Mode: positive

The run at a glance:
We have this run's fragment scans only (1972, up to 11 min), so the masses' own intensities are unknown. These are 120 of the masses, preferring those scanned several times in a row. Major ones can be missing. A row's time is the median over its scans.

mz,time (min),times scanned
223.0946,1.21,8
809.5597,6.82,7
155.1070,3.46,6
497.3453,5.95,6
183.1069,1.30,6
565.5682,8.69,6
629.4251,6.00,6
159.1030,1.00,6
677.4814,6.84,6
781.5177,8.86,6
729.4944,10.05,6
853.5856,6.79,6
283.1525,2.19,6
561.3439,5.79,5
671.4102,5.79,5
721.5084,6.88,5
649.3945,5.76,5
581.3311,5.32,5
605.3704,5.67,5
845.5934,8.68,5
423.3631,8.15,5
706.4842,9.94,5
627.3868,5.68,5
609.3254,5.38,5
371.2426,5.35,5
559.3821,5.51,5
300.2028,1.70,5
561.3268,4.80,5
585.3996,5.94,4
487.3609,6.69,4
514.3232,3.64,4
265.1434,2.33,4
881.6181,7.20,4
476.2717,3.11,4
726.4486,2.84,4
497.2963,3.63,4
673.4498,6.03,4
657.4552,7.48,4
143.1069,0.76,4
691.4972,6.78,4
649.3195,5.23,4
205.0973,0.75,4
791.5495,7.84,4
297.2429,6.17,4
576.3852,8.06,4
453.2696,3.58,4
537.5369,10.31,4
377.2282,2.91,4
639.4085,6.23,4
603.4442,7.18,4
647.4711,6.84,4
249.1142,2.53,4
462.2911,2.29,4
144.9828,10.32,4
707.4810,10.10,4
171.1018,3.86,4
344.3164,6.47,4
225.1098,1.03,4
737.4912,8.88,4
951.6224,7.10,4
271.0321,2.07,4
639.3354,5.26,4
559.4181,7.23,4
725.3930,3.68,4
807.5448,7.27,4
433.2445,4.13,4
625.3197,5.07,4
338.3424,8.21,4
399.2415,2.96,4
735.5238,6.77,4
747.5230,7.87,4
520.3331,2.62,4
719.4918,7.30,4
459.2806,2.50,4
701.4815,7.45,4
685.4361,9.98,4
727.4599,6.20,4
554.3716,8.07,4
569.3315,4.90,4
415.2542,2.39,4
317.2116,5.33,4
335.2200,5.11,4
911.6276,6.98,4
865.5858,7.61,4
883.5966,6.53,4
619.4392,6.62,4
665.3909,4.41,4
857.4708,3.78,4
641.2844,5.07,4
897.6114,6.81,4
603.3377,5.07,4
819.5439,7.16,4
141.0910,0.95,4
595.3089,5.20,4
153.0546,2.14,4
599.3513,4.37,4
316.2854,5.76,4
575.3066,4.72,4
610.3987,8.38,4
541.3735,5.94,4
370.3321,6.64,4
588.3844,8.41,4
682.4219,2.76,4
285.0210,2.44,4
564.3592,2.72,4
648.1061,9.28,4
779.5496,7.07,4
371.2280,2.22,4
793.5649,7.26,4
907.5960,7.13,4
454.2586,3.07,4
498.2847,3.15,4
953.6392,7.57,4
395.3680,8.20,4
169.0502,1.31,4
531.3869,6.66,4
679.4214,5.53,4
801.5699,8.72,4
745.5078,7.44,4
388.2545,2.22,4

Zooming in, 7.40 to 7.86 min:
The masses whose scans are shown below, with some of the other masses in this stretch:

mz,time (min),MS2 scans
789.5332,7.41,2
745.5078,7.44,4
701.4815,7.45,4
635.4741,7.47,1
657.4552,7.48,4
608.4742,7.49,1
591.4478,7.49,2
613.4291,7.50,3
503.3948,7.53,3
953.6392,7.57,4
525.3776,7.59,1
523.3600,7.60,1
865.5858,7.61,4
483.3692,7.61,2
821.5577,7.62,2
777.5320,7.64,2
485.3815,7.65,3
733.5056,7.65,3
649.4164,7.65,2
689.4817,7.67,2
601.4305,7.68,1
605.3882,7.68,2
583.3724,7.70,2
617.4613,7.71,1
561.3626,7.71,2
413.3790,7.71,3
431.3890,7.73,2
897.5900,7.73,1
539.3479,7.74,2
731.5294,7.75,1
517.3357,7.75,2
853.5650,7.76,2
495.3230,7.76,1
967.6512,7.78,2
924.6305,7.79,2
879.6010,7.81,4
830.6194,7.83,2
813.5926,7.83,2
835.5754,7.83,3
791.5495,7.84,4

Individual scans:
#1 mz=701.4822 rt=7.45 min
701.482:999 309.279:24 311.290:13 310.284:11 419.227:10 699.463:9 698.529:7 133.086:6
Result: [M+Na]+ of C36H70O11; a weak lead is CCCCCCCCC=CCCCCCCCC(=O)OCCOCCOCCOCCOCCOCCOCCOCCOCCO or something close to it. Confidence 0.63.
Peak formulas, by exact mass: 309.279: C20H37O2+ | 419.227: C20H35O9+ | 701.482: precursor

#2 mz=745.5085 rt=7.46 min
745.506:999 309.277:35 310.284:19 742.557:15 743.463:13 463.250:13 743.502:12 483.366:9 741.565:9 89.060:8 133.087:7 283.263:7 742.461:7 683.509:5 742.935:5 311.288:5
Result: Best ion formula, uncertain: C38H74NaO12+. A better scan would help confirm this.

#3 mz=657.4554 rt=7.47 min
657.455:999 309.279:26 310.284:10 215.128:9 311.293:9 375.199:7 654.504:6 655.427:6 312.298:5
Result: [M+Na]+ of C34H66O10; a weak lead is CCCCCCCCC=CCCCCCCCC(=O)OCCOCCOCCOCCOCCOCCOCCOCCO or something close to it. Confidence 0.68.
Peak formulas, by exact mass: 215.128: C11H19O4+ | 309.279: C20H37O2+ | 311.293: C20H39O2+ | 657.455: precursor

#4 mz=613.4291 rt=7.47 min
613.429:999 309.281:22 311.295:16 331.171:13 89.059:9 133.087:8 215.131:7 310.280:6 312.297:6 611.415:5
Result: Ion formula C32H62NaO9+; adduct and structure open. A better scan would help confirm this.

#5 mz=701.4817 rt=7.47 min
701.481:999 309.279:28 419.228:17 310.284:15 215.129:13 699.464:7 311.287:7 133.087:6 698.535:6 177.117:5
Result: [M+Na]+ of C36H70O11; a weak lead is CCCCCCCCC=CCCCCCCCC(=O)OCCOCCOCCOCCOCCOCCOCCOCCOCCO or something close to it.

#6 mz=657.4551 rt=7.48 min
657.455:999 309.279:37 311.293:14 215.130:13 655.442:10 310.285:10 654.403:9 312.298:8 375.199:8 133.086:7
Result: [M+Na]+ of C34H66O10; a weak lead is CCCCCCCCC=CCCCCCCCC(=O)OCCOCCOCCOCCOCCOCCOCCOCCO or something close to it. Confidence 0.69.
Peak formulas, by exact mass: 309.279: C20H37O2+ | 311.293: C20H39O2+ | 657.455: precursor

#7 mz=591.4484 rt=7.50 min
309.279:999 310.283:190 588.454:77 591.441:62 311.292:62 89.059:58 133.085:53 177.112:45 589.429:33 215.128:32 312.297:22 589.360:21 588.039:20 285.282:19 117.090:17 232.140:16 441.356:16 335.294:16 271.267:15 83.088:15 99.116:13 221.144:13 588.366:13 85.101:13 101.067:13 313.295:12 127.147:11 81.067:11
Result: Ion C32H63O9+, likely [M+H]+ of C32H62O9; structure open. Confidence 0.83. Likely class: Fatty Acyls.
Peak formulas, by exact mass: 309.279: C20H37O2+ | 591.441: precursor
Possible structures for C32H62O9 [M+H]+ (probability): CCCCCCCCC=CCCCCCCCC(=O)OCCOCCOCCOCCOCCOCCOCCO (in silico) 0.18 | other 0.82

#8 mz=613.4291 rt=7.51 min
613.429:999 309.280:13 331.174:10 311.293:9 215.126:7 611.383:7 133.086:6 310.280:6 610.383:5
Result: Elutes with scan 7, and the two masses fit one molecule, C32H62O9, as [M+H]+ there and [M+Na]+ here. The ion is then C32H62NaO9+.

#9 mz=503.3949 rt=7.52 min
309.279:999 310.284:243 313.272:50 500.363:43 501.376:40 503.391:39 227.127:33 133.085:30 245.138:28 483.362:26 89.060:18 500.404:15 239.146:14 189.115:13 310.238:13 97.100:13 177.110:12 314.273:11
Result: Ion C28H55O7+, likely [M+H]+ of C28H54O7; structure open. Confidence 0.84.
Peak formulas, by exact mass: 309.279: C20H37O2+ loss of C8H18O5 | 313.272: C19H37O3+ loss of C9H18O4 | 503.391: precursor

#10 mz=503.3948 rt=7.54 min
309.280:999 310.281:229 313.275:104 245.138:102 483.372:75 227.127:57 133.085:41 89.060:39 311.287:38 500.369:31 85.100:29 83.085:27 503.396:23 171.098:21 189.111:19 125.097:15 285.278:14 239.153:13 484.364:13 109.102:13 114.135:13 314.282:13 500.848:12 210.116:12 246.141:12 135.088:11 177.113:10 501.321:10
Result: Ion C28H55O7+, likely [M+H]+ of C28H54O7; structure open. Confidence 0.84. Likely class: Fatty Acyls.
Peak formulas, by exact mass: 227.127: C12H19O4+ | 245.138: C12H21O5+ | 309.280: C20H37O2+ loss of C8H18O5 | 503.396: precursor

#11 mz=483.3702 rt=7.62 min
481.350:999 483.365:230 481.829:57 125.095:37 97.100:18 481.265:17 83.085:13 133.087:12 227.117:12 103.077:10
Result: Best ion formula, uncertain: C28H51O6+. A better scan would help confirm this.

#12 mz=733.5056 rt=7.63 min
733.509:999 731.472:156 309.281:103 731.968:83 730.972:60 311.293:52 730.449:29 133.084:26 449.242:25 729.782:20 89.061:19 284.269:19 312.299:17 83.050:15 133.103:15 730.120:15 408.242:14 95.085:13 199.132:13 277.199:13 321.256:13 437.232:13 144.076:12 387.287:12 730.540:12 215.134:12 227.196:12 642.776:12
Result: Small ions: 144.076 C5H10N3O2+, 95.085 C7H11+. No confident formula. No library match.

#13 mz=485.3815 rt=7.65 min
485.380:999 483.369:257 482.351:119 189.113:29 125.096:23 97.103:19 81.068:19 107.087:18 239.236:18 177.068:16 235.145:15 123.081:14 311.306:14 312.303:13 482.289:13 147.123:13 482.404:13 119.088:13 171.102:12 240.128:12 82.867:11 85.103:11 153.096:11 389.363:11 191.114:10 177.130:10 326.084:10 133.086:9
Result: Best ion formula, uncertain: C26H54NaO6+. A better scan would help confirm this.

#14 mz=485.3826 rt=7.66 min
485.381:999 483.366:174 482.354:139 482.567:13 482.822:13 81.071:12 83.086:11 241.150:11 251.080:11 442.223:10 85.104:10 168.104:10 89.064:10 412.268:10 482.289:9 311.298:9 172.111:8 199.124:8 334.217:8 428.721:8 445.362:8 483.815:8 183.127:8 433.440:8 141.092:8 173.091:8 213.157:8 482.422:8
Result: Best ion formula, uncertain: C26H54NaO6+. A better scan would help confirm this.

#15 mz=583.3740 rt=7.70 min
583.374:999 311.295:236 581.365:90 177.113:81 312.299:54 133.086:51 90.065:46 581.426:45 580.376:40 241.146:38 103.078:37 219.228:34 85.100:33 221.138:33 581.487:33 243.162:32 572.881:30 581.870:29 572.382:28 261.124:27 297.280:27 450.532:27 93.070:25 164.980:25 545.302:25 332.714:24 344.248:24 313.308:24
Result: Small ions: 93.070 C7H9+. No confident formula. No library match.

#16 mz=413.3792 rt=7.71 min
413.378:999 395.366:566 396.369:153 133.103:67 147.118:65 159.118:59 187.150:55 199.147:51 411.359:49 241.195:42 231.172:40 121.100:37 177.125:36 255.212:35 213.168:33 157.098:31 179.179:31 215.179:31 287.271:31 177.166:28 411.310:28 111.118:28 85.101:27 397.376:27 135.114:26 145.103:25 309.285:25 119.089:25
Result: Best ion formula, uncertain: C29H49O+. Confidence 0.81.
Peak formulas, by exact mass: 85.101: C6H13+ | 121.100: C9H13+ | 179.179: C13H23+ | 199.147: C15H19+ | 215.179: C16H23+ loss of C13H26O | 241.195: C18H25+ loss of C11H24O | 395.366: C29H47+ loss of H2O | 413.378: precursor

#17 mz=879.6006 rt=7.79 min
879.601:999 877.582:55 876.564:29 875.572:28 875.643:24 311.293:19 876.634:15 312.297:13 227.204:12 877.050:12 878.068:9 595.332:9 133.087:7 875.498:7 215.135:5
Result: Best ion formula, uncertain: C44H88NaO15+. Another ion of the same compound would help confirm this.

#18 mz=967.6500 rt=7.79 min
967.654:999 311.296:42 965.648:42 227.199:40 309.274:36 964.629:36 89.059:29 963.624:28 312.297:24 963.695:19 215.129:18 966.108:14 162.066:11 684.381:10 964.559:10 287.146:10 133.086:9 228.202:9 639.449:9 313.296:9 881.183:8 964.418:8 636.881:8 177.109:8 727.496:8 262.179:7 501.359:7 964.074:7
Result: Best ion formula, uncertain: C48H96NaO17+. Another ion of the same compound would help confirm this.

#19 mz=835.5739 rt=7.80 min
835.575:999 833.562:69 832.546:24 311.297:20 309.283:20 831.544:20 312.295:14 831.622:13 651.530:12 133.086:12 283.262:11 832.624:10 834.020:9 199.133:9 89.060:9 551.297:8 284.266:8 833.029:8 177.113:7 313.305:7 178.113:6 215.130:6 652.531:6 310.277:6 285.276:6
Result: Best ion formula, uncertain: C42H84NaO14+. Another ion of the same compound would help confirm this.

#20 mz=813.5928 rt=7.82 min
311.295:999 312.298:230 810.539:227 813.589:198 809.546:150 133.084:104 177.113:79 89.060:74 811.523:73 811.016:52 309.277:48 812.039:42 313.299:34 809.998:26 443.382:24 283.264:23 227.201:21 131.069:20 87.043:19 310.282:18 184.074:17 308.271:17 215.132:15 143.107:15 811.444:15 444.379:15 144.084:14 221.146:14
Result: [M+H]+ of C42H84O14; a weak lead is CCCCCCCCCCCCCCCCCC(=O)OCCOCCOCCOCCOCCOCCOCCOCCOCCOCCOCCOCCO or something close to it. Confidence 0.59.
Peak formulas, by exact mass: 89.060: C4H9O2+ | 309.277: C20H37O2+ | 311.295: C20H39O2+ | 813.589: precursor

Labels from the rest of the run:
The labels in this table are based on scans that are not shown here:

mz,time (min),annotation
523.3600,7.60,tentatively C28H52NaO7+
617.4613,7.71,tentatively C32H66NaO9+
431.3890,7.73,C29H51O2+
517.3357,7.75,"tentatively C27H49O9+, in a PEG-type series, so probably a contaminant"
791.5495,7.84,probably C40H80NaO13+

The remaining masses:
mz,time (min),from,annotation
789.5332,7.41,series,"probably an ethoxylated polymer, one of a series 44.026 Da apart in neutral mass"
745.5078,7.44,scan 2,"tentatively C38H74NaO12+, in a PEG-type series, so probably a contaminant"
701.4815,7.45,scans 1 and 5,"tentatively CCCCCCCCC=CCCCCCCCC(=O)OCCOCCOCCOCCOCCOCCOCCOCCOCCO or an isomer, C36H70O11 [M+Na]+, usually a lab contaminant"
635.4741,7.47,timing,"probably [M+H]+ of the molecule that gives 657.4552 (C34H66O10), usually a lab contaminant"
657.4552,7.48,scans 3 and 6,"tentatively CCCCCCCCC=CCCCCCCCC(=O)OCCOCCOCCOCCOCCOCCOCCOCCO or an isomer, C34H66O10 [M+Na]+, usually a lab contaminant"
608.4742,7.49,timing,"probably [M+NH4]+ of the molecule that gives 591.4478 (C32H62O9), in a PEG-type series, so probably a contaminant"
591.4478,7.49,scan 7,"probably C32H62O9 [M+H]+, in a PEG-type series, so probably a contaminant"
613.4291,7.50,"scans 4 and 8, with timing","probably [M+Na]+ of the molecule that gives 591.4478 (C32H62O9), in a PEG-type series, so probably a contaminant"
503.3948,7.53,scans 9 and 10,"probably C28H54O7 [M+H]+, in a PEG-type series, so probably a contaminant"
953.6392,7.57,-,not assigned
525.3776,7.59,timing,"probably [M+Na]+ of the molecule that gives 503.3948 (C28H54O7), in a PEG-type series, so probably a contaminant"
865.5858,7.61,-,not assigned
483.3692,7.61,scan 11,tentatively C28H51O6+
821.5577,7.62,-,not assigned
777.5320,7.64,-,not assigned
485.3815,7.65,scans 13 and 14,tentatively C26H54NaO6+
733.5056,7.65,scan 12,not assigned
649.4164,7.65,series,"probably an ethoxylated polymer, one of a series 44.026 Da apart in neutral mass"
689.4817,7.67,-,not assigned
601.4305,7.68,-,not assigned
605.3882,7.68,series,"probably an ethoxylated polymer, one of a series 44.026 Da apart in neutral mass"
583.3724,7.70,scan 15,not assigned
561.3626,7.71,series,"probably an ethoxylated polymer, one of a series 44.026 Da apart in neutral mass"
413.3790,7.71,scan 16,tentatively C29H49O+
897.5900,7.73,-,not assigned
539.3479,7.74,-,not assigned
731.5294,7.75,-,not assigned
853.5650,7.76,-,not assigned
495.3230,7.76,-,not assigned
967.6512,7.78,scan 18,tentatively C48H96NaO17+
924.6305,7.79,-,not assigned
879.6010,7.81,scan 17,tentatively C44H88NaO15+
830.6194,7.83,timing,"probably [M+NH4]+ of the molecule that gives 813.5926 (C42H84O14), usually a lab contaminant"
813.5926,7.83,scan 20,"tentatively CCCCCCCCCCCCCCCCCC(=O)OCCOCCOCCOCCOCCOCCOCCOCCOCCOCCOCCOCCO or an isomer, C42H84O14 [M+H]+, usually a lab contaminant"
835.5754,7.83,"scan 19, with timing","probably [M+Na]+ of the molecule that gives 813.5926 (C42H84O14), usually a lab contaminant"

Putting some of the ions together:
- At 7.48 min, 2 masses probably come from one molecule, tentatively CCCCCCCCC=CCCCCCCCC(=O)OCCOCCOCCOCCOCCOCCOCCOCCO or an isomer (C34H66O10), usually a lab contaminant: 657.4552 [M+Na]+ and 635.4741 [M+H]+.
- At 7.49 min, 3 masses probably come from one molecule, C32H62O9, in a PEG-type series, so probably a contaminant: 591.4478 [M+H]+, 613.4291 [M+Na]+ and 608.4742 [M+NH4]+.
- At 7.53 min, 2 masses probably come from one molecule, C28H54O7, in a PEG-type series, so probably a contaminant: 503.3948 [M+H]+ and 525.3776 [M+Na]+.
- At 7.83 min, 3 masses probably come from one molecule, tentatively CCCCCCCCCCCCCCCCCC(=O)OCCOCCOCCOCCOCCOCCOCCOCCOCCOCCOCCOCCO or an isomer (C42H84O14), usually a lab contaminant: 813.5926 [M+H]+, 835.5754 [M+Na]+ and 830.6194 [M+NH4]+.